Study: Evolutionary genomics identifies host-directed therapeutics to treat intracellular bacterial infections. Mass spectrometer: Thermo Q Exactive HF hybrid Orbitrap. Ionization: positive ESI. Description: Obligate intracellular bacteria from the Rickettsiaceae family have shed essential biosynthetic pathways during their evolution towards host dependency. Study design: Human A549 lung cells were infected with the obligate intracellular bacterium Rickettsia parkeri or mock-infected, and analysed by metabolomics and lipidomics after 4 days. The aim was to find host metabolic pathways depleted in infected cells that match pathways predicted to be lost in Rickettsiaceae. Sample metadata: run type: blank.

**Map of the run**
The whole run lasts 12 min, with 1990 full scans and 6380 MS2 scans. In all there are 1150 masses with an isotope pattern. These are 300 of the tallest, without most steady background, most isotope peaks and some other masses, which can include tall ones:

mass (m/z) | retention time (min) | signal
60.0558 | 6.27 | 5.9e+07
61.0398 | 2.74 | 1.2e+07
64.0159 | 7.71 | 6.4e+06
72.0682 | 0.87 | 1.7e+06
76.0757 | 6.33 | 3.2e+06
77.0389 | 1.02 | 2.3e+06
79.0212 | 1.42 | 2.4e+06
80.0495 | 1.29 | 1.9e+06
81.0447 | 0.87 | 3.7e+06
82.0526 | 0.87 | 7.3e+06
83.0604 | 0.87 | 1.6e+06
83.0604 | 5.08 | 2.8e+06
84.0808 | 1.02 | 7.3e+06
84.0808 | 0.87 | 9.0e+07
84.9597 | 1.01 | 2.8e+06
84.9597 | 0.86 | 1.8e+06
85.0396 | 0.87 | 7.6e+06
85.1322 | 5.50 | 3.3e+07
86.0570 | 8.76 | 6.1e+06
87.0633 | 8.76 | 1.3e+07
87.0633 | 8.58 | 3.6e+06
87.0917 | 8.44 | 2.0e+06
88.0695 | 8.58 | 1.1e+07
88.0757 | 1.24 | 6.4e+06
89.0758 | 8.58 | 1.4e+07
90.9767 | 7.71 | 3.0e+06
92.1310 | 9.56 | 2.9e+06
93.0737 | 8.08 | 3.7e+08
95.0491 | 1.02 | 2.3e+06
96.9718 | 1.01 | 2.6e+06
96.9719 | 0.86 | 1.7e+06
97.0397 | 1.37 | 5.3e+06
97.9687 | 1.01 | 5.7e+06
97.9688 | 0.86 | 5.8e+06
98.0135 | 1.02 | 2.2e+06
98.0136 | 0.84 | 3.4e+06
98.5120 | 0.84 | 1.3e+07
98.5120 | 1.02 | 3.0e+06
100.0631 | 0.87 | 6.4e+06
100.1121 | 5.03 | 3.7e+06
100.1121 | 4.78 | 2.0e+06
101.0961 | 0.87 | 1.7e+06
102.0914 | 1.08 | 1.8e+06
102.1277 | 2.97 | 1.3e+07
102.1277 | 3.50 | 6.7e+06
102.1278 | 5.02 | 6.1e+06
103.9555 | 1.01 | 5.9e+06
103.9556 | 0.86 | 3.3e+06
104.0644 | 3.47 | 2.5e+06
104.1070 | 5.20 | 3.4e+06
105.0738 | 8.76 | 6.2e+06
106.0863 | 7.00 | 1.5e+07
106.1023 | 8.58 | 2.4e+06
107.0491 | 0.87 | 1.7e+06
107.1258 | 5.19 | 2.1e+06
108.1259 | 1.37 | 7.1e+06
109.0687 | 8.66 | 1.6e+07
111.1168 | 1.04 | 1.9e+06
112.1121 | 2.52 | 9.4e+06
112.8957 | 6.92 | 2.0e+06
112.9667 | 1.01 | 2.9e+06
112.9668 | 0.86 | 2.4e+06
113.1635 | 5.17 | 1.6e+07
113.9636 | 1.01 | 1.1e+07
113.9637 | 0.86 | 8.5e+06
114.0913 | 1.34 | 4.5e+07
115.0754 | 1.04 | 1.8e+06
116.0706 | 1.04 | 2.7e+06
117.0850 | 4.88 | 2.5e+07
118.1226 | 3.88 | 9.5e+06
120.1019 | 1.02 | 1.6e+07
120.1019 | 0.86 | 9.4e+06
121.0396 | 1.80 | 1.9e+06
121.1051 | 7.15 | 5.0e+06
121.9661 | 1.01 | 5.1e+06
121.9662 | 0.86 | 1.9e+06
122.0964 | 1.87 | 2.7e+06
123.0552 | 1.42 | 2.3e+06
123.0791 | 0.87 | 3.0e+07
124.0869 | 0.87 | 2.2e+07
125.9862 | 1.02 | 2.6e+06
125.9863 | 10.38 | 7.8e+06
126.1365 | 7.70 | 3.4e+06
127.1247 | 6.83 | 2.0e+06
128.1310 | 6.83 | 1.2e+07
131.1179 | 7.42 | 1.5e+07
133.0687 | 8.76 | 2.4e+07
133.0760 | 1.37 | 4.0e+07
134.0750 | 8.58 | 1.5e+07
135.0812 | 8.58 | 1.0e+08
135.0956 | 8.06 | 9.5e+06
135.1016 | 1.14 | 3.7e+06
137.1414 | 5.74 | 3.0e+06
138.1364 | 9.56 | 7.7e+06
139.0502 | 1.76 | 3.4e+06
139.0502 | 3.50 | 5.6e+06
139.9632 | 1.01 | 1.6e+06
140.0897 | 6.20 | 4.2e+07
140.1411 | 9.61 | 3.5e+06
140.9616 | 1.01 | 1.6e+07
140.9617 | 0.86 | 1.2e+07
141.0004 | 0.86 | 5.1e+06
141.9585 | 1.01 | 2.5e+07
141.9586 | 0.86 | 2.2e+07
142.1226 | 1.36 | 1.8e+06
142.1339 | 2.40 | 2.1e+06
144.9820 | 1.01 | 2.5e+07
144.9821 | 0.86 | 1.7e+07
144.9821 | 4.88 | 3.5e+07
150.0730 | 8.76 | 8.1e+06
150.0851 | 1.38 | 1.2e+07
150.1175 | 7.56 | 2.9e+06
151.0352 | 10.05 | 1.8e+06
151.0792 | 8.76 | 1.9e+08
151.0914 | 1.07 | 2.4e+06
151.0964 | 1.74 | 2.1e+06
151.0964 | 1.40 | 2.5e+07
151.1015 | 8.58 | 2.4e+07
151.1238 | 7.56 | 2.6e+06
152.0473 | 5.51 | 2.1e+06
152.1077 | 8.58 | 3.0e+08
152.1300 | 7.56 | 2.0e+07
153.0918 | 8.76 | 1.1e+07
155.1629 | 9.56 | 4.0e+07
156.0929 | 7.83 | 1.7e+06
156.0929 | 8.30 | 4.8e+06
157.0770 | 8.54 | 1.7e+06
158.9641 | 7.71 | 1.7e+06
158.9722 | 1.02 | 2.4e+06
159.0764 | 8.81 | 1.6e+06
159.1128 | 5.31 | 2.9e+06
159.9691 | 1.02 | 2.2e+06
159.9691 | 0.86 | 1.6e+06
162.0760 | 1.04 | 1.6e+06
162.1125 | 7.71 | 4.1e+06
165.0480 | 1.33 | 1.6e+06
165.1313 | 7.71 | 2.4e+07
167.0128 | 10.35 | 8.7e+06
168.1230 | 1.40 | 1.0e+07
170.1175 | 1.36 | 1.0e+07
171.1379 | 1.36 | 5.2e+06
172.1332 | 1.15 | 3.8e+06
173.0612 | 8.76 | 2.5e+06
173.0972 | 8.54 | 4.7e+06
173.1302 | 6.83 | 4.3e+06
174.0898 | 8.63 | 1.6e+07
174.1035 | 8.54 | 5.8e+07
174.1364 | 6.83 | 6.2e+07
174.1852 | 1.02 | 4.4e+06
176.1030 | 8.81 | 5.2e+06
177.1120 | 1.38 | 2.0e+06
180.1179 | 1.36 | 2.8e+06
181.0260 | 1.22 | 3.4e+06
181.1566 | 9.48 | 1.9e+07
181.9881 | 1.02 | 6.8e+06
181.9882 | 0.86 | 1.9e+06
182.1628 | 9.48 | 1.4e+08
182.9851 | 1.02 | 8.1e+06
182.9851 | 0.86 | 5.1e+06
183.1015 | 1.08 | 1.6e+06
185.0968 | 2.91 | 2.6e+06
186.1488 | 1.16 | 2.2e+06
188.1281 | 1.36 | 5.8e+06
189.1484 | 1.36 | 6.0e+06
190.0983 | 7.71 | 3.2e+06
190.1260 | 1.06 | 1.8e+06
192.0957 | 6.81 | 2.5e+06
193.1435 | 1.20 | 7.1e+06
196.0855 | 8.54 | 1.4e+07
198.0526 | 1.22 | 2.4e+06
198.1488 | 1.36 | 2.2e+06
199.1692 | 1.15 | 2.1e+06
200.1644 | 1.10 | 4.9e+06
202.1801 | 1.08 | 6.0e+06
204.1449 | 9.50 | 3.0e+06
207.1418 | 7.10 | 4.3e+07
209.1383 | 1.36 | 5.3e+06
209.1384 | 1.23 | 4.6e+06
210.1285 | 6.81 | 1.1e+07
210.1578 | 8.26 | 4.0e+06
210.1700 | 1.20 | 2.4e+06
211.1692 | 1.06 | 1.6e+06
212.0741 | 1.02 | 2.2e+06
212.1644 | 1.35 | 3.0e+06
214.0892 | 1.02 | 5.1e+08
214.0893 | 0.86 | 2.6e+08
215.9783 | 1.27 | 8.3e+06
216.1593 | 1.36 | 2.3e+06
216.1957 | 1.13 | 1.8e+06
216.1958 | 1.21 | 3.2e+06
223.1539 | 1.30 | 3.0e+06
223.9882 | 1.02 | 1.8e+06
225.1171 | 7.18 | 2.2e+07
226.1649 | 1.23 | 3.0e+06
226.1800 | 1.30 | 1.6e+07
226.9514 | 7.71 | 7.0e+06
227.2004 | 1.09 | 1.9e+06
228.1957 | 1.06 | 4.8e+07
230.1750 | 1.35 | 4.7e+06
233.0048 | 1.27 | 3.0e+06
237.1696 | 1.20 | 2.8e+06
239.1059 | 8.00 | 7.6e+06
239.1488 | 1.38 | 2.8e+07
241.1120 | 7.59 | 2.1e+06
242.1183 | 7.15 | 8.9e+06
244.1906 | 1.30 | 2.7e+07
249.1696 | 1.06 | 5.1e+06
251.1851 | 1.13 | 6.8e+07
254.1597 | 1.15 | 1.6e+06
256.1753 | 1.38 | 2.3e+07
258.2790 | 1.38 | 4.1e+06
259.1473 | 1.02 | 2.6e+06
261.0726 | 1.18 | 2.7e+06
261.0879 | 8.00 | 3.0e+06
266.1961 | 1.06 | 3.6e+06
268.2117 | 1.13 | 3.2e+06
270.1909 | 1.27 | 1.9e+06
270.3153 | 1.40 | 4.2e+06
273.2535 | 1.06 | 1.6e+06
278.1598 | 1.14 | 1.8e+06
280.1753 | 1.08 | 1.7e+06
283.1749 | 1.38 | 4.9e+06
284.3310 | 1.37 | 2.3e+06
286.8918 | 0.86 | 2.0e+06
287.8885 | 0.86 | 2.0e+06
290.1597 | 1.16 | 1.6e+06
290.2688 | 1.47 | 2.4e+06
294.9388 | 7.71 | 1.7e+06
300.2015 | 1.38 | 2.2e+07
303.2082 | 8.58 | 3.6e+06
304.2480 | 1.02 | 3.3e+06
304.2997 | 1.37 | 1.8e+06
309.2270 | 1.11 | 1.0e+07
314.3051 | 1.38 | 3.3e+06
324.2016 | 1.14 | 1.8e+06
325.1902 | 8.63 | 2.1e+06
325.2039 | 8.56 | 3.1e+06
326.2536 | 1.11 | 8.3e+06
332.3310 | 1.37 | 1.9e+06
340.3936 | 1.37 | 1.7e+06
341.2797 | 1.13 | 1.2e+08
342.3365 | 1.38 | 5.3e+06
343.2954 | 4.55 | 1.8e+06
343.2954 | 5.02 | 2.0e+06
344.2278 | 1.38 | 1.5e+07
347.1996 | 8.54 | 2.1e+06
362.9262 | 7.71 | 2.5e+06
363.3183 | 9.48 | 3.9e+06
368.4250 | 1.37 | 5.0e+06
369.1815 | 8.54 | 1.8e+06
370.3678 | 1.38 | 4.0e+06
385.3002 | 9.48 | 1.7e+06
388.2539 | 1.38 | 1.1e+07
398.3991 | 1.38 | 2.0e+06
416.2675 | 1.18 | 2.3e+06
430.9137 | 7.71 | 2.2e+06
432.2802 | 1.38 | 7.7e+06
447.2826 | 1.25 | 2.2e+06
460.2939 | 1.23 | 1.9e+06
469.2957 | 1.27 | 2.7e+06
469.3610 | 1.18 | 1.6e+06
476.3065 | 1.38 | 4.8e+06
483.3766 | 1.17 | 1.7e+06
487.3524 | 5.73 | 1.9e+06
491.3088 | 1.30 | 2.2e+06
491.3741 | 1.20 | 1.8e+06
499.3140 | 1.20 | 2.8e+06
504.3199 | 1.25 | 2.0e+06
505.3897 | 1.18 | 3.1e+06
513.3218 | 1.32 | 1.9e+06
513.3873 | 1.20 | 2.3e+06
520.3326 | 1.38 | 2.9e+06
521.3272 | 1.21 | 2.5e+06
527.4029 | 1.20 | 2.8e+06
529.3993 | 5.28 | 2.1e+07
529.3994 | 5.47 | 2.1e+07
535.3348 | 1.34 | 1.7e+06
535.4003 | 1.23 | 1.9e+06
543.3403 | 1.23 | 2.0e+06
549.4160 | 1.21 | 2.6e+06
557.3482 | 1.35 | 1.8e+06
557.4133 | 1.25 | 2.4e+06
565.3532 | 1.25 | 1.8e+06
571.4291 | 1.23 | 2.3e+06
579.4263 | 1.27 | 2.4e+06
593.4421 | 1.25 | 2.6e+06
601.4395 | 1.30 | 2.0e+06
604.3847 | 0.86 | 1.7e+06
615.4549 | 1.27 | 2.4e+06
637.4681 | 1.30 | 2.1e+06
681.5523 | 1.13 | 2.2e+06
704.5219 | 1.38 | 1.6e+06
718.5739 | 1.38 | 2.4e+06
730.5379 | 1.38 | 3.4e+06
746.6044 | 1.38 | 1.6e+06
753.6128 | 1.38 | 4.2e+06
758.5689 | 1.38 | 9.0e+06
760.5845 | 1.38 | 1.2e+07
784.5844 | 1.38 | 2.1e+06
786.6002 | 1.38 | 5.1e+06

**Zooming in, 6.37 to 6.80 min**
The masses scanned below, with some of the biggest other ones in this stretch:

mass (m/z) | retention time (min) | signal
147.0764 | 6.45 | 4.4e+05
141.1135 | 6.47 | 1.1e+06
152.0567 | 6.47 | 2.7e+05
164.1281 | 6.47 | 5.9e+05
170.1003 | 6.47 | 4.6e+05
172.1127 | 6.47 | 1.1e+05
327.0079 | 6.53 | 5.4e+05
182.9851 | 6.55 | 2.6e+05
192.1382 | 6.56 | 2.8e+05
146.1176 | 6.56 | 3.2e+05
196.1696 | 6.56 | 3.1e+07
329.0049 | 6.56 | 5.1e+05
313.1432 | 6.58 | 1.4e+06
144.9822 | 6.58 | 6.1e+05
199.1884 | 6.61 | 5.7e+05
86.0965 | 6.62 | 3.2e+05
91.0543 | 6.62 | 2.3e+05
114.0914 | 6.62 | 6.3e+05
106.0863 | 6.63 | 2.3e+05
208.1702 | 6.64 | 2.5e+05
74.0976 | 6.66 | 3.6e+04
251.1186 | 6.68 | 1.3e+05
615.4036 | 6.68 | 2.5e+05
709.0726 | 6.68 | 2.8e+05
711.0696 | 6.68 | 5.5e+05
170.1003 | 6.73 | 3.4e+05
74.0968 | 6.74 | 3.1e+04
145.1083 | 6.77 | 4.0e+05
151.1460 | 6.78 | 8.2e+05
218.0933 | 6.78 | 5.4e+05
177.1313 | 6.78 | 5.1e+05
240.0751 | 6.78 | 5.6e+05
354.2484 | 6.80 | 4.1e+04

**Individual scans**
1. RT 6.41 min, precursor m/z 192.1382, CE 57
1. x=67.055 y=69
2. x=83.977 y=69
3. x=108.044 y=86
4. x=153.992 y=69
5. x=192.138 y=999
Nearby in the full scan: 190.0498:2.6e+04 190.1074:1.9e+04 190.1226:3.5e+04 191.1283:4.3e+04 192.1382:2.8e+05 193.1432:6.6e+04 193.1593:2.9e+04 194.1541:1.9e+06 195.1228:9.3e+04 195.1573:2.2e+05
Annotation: Composition C12H18NO+; not identified further.
Fragment ions: 192.138 C12H18NO+ (precursor); 108.044 C6H6NO+ (loss of C6H12); 67.055 C5H7+ (loss of C7H11NO)

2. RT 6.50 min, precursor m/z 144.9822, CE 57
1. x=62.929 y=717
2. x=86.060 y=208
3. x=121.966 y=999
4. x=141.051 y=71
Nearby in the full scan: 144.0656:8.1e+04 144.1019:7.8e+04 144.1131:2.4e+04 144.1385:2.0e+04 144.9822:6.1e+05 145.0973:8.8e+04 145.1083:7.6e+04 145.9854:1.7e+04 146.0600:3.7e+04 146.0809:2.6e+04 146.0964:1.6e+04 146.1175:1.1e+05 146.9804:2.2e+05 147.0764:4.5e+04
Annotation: Likely inorganic or metal-containing ion.

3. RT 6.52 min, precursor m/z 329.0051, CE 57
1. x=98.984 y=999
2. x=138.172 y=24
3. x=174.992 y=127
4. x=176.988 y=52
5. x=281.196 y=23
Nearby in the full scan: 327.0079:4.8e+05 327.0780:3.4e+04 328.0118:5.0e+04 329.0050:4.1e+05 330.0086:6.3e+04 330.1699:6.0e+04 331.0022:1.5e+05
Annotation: Tentative composition C9H19Cl3O4P+. What was isolated is the M+2 isotope of that ion.

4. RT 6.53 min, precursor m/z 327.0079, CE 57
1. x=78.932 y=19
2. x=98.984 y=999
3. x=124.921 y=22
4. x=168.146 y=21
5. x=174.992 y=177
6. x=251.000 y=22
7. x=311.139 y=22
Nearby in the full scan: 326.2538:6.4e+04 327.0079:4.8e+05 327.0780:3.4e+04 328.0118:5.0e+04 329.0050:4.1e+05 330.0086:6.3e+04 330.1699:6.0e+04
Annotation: Tentative composition C9H19Cl3O4P+.

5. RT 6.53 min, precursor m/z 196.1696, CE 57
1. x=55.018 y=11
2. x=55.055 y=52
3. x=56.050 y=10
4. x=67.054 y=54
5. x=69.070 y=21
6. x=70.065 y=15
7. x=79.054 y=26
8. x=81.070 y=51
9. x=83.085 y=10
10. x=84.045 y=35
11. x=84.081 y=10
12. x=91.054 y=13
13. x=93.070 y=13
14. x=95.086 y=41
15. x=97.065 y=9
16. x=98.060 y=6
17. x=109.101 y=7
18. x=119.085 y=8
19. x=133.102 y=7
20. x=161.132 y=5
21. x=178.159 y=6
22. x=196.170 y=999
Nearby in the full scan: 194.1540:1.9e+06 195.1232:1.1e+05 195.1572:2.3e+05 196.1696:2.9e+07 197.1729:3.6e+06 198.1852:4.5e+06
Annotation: C12H22NO+; most likely C12H21NO as [M+H]+. No structure assigned.
Fragment ions: 196.170 C12H22NO+ (precursor); 178.159 C12H20N+ (loss of H2O); 161.132 C12H17+ (loss of H2O + NH3); 133.102 C10H13+; 119.085 C9H11+; 109.101 C8H13+ (loss of C4H9NO); 98.060 C5H8NO+ (loss of C7H14); 97.065 C6H9O+ (loss of C6H13N); 95.086 C7H11+ (loss of C5H11NO); 93.070 C7H9+ (loss of C5H13NO); 91.054 C7H7+; 84.081 C5H10N+ (loss of C7H12O); 84.045 C4H6NO+ (loss of C8H16); 83.085 C6H11+ (loss of C6H11NO); 81.070 C6H9+ (loss of C6H13NO); 79.054 C6H7+ (loss of C6H15NO); 70.065 C4H8N+ (loss of C8H14O); 69.070 C5H9+ (loss of C7H13NO); 67.054 C5H7+ (loss of C7H15NO); 56.050 C3H6N+ (loss of C9H16O); 55.055 C4H7+ (loss of C8H15NO); 55.018 C3H3O+ (loss of C9H19N)
Candidates for C12H21NO [M+H]+, with the chance of each: 16% 5-[(E)-oct-1-enyl]pyrrolidin-2-one, CCCCCCC=CC1CCC(=O)N1; 84% none of these

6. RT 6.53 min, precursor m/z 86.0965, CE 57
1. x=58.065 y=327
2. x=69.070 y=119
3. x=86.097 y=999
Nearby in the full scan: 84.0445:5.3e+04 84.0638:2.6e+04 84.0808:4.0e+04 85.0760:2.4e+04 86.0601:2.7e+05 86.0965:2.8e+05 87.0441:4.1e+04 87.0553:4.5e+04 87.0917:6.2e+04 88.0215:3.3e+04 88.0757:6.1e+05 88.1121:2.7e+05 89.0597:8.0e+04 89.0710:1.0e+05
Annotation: C5H12N+; most likely C5H11N as [M+H]+. No structure assigned.
Fragment ions: 86.097 C5H12N+ (precursor); 69.070 C5H9+ (loss of NH3); 58.065 C3H8N+ (loss of C2H4)

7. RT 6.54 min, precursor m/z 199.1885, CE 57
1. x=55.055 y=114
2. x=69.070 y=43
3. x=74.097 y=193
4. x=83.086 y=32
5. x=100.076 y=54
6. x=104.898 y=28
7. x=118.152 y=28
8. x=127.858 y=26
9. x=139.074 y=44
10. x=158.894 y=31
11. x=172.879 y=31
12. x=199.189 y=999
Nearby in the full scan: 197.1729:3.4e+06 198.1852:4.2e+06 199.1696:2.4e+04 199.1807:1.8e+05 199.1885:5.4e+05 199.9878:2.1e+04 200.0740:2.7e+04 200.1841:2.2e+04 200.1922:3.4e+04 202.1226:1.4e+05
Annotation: Fragments with one fitting formula: 74.097 C4H12N+. Formula: undetermined. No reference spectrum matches.

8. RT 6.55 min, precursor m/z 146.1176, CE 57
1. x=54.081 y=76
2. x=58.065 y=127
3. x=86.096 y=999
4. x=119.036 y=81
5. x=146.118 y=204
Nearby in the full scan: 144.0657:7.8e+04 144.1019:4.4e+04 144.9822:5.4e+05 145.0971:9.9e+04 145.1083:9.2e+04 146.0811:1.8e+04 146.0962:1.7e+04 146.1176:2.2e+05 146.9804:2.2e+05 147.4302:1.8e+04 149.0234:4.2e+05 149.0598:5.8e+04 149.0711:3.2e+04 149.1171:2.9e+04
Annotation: Composition C7H16NO2+; not identified further.
Fragment ions: 146.118 C7H16NO2+ (precursor); 86.096 C5H12N+ (loss of C2H4O2); 58.065 C3H8N+ (loss of C4H8O2)

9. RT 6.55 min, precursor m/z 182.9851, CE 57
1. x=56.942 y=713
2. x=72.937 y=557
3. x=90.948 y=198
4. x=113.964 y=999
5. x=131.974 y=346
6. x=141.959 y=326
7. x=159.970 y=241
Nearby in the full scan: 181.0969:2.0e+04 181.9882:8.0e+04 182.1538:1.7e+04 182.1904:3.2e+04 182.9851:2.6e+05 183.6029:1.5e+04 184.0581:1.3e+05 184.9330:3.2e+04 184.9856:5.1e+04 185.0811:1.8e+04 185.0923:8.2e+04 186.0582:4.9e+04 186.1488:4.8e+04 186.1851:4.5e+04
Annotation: Likely inorganic or metal-containing ion.

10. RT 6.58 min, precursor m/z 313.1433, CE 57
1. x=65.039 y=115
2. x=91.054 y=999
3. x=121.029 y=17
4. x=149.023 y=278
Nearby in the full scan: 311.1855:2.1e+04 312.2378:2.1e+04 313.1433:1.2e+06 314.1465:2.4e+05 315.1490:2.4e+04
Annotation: Likely Benzyl butyl phthalate, CCCCOC(=O)c1ccccc1C(=O)OCc1ccccc1 or a close isomer (C19H20O4, [M+H]+). Likely class: Benzene and substituted derivatives.
Fragment ions: 149.023 C8H5O3+ (loss of C11H16O); 91.054 C7H7+; 65.039 C5H5+

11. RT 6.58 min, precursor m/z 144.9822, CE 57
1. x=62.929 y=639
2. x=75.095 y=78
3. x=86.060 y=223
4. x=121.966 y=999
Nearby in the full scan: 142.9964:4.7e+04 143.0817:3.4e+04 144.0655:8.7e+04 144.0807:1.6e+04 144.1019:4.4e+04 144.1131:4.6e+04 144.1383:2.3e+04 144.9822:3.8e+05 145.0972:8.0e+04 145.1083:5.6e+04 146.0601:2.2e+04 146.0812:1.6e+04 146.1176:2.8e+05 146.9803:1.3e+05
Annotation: Likely inorganic or metal-containing ion.

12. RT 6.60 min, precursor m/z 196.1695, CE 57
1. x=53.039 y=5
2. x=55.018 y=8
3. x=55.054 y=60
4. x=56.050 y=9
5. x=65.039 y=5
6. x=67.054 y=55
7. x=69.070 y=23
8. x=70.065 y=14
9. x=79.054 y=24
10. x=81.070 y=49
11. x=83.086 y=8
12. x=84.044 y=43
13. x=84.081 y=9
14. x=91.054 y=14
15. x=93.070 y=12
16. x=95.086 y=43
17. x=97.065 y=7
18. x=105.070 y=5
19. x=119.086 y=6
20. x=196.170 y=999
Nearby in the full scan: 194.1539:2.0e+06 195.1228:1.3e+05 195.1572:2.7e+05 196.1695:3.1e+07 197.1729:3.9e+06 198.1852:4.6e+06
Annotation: C12H22NO+; most likely C12H21NO as [M+H]+. No structure assigned.
Fragment ions: 196.170 C12H22NO+ (precursor); 119.086 C9H11+; 105.070 C8H9+; 97.065 C6H9O+ (loss of C6H13N); 95.086 C7H11+ (loss of C5H11NO); 93.070 C7H9+ (loss of C5H13NO); 91.054 C7H7+; 84.081 C5H10N+ (loss of C7H12O); 84.044 C4H6NO+ (loss of C8H16); 83.086 C6H11+ (loss of C6H11NO); 81.070 C6H9+ (loss of C6H13NO); 79.054 C6H7+ (loss of C6H15NO); 70.065 C4H8N+ (loss of C8H14O); 69.070 C5H9+ (loss of C7H13NO); 67.054 C5H7+ (loss of C7H15NO); 65.039 C5H5+ (loss of C7H17NO); 56.050 C3H6N+ (loss of C9H16O); 55.054 C4H7+ (loss of C8H15NO); 55.018 C3H3O+ (loss of C9H19N); 53.039 C4H5+ (loss of C8H17NO)
Candidates for C12H21NO [M+H]+, with the chance of each: 17% 5-[(E)-oct-1-enyl]pyrrolidin-2-one, CCCCCCC=CC1CCC(=O)N1; 83% none of these

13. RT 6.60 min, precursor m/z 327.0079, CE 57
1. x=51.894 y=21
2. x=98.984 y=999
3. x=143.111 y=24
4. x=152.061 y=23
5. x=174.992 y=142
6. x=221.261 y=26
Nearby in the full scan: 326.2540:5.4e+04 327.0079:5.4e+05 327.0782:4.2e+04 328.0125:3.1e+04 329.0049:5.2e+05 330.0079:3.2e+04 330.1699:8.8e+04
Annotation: Composition C9H19Cl3O4P+; not identified further.
Candidates for C9H18Cl3O4P [M+H]+, with the chance of each: 13% Tris(2-chloropropyl) phosphate, CC(Cl)COP(=O)(OCC(C)Cl)OCC(C)Cl; 7% Tris(1-chloro-2-propyl)phosphate, CC(CCl)OP(=O)(OC(C)CCl)OC(C)CCl; 80% none of these

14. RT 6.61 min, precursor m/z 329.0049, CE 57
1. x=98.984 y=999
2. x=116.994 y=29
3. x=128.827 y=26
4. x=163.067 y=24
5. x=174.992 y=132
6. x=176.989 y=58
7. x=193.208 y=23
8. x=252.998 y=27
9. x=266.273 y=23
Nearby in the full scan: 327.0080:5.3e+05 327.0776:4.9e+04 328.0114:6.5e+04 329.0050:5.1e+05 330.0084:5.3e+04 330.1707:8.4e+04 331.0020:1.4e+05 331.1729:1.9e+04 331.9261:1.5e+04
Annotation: Tentative composition C9H19Cl3O4P+. Likely class: Organic phosphoric acids and derivatives. What was isolated is the M+2 isotope of that ion.

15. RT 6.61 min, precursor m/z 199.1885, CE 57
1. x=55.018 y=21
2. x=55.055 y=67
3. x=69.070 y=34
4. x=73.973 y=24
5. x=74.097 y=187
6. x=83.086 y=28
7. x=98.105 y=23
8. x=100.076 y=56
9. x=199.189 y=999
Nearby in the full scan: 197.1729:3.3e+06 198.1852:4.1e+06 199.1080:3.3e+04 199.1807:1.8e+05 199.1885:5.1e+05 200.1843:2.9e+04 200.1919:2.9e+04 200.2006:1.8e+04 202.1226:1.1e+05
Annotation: Fragments with one fitting formula: 74.097 C4H12N+. Formula: undetermined. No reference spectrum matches.

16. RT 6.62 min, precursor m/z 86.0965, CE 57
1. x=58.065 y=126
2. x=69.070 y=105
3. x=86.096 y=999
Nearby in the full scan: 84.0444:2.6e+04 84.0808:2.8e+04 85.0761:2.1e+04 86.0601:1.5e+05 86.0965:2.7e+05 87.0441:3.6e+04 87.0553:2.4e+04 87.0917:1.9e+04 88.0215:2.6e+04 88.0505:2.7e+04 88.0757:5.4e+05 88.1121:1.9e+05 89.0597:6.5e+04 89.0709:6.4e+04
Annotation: C5H12N+; most likely C5H11N as [M+H]+. No structure assigned.
Fragment ions: 86.096 C5H12N+ (precursor); 69.070 C5H9+ (loss of NH3); 58.065 C3H8N+ (loss of C2H4)

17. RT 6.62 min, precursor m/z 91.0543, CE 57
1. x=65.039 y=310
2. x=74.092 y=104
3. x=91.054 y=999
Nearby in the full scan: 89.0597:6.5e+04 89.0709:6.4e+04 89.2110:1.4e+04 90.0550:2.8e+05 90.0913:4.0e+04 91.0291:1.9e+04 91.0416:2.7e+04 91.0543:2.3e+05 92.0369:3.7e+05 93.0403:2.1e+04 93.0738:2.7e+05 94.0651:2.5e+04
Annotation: Composition C7H7+; not identified further. Possibly formed in the source.
Fragment ions: 91.054 C7H7+ (precursor); 65.039 C5H5+ (loss of C2H2)

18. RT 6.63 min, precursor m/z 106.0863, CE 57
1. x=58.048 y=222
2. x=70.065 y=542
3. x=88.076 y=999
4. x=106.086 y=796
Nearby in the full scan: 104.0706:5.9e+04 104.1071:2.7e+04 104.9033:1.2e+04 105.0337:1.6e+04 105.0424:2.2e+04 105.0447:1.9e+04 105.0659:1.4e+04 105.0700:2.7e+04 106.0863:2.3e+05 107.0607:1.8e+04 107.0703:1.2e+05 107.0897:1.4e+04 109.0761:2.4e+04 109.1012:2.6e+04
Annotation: C4H12NO2+; most likely C4H11NO2 as [M+H]+. No structure assigned.
Fragment ions: 106.086 C4H12NO2+ (precursor); 88.076 C4H10NO+ (loss of H2O); 70.065 C4H8N+ (loss of 2 H2O)
Candidates for C4H11NO2 [M+H]+, with the chance of each: 36% Diethanolamine, OCCNCCO; 14% 1-aminobutane-1,3-diol, CC(O)CC(N)O; 7% 1-(methylamino)propane-2,2-diol, CNCC(C)(O)O; 43% none of these

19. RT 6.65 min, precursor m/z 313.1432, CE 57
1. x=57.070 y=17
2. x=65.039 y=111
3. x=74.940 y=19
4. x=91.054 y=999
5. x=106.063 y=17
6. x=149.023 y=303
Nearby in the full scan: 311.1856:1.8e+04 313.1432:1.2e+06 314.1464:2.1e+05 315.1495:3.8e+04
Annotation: Likely Benzyl butyl phthalate, CCCCOC(=O)c1ccccc1C(=O)OCc1ccccc1 or a close isomer (C19H20O4, [M+H]+).
Fragment ions: 149.023 C8H5O3+ (loss of C11H16O); 91.054 C7H7+; 65.039 C5H5+

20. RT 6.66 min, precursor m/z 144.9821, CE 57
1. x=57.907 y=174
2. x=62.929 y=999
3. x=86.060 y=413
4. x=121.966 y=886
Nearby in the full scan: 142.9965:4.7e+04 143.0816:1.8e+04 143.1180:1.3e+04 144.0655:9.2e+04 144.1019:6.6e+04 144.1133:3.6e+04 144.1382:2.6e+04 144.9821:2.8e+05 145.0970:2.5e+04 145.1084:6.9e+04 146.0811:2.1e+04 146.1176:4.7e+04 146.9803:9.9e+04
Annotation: Likely inorganic or metal-containing ion.

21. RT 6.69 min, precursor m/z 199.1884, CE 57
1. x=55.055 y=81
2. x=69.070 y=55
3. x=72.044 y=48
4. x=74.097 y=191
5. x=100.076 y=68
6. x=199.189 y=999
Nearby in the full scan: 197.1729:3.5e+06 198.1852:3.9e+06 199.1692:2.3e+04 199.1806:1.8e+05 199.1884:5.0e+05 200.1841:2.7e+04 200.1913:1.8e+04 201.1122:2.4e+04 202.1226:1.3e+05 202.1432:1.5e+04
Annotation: Tentative composition C12H24NO+. What was isolated is the M+1 isotope of that ion.

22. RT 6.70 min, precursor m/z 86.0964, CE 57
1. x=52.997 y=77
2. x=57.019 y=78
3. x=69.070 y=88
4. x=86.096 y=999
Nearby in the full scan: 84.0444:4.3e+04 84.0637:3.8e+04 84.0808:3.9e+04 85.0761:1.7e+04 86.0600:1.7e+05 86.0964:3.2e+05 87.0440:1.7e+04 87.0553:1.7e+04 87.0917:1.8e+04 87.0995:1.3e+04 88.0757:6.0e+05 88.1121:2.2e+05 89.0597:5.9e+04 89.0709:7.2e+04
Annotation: Composition C5H12N+; not identified further.

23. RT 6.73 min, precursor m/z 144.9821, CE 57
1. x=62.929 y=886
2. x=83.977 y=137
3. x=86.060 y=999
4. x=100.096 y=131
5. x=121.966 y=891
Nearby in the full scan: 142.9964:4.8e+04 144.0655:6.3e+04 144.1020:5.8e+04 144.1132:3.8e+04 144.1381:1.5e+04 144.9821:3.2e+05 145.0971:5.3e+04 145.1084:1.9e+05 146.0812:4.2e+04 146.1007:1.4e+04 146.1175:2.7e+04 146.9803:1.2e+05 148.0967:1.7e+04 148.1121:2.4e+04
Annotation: Likely inorganic or metal-containing ion.

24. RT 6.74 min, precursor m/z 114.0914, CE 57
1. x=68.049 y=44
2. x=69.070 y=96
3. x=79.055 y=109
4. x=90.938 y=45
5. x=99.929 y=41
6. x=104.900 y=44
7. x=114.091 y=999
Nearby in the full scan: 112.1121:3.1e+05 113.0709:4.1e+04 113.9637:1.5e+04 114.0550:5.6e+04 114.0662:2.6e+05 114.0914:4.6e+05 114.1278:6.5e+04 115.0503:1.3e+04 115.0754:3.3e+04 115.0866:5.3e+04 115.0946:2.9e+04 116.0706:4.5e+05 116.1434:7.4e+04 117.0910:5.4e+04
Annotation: Composition C6H12NO+; not identified further.
Fragment ions: 114.091 C6H12NO+ (precursor); 79.055 C6H7+ (loss of H2O + NH3); 69.070 C5H9+ (loss of CH3NO); 68.049 C4H6N+ (loss of C2H6O)
Candidates, with the chance of each: 22% Leucine, CC(C)CC(N)C(=O)O as [M+H-H2O]+; 6% Caprolactam, OC1=NCCCCC1 as [M+H]+; 72% none of these

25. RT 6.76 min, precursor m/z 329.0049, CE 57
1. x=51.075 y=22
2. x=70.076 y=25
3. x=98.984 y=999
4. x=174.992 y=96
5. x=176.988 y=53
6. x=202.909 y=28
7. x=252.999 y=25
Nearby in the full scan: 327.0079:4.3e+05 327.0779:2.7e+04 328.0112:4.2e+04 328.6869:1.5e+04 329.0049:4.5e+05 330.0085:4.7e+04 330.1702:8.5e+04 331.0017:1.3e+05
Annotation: Tentative composition C9H19Cl3O4P+. What was isolated is the M+2 isotope of that ion.

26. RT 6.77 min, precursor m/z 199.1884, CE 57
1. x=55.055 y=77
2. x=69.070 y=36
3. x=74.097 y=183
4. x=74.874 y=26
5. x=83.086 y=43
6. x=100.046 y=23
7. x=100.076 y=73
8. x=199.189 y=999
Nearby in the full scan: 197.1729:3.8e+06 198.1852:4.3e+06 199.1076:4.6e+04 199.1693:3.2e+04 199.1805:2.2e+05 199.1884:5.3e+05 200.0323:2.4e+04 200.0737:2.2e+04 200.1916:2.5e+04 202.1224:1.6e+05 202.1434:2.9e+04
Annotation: [M+H]+ of C12H23NO; best candidate, uncertain: Azacyclotridecan-2-one, O=C1CCCCCCCCCCCN1. What was isolated is the M+1 isotope of that ion.

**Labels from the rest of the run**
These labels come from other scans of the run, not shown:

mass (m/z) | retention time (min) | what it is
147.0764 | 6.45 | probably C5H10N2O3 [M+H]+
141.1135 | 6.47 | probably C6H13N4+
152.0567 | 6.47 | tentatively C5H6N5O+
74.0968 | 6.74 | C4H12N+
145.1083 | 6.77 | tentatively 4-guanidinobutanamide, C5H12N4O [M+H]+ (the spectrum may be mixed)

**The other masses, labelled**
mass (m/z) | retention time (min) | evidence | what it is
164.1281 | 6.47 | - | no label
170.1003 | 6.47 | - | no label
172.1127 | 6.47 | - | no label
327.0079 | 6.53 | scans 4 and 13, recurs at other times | tentatively C9H19Cl3O4P+ (perhaps background, or a peak's tail)
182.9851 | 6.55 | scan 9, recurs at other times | probably an inorganic or metal-containing ion (perhaps background, or a peak's tail)
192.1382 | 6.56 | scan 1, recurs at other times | C12H18NO+ (perhaps background, or a peak's tail)
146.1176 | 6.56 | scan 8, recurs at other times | C7H16NO2+ (perhaps background, or a peak's tail)
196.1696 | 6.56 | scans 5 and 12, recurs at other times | probably C12H21NO [M+H]+ (perhaps background, or a peak's tail)
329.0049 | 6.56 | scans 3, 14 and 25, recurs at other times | perhaps an isotope peak of C9H19Cl3O4P+ (perhaps background, or a peak's tail)
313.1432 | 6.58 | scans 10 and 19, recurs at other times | likely Benzyl butyl phthalate or an isomer, C19H20O4 [M+H]+, usually a lab contaminant (perhaps background, or a peak's tail)
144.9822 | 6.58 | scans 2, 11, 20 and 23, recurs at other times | probably an inorganic or metal-containing ion (perhaps background, or a peak's tail)
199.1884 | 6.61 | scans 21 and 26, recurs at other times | perhaps an isotope peak of C12H24NO+ (perhaps background, or a peak's tail)
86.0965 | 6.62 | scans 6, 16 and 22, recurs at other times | probably C5H11N [M+H]+ (perhaps background, or a peak's tail)
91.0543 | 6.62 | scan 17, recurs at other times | probably C7H7+ (perhaps background, or a peak's tail)
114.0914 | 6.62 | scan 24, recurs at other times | C6H12NO+ (perhaps background, or a peak's tail)
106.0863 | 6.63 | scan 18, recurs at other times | probably C4H11NO2 [M+H]+ (perhaps background, or a peak's tail)
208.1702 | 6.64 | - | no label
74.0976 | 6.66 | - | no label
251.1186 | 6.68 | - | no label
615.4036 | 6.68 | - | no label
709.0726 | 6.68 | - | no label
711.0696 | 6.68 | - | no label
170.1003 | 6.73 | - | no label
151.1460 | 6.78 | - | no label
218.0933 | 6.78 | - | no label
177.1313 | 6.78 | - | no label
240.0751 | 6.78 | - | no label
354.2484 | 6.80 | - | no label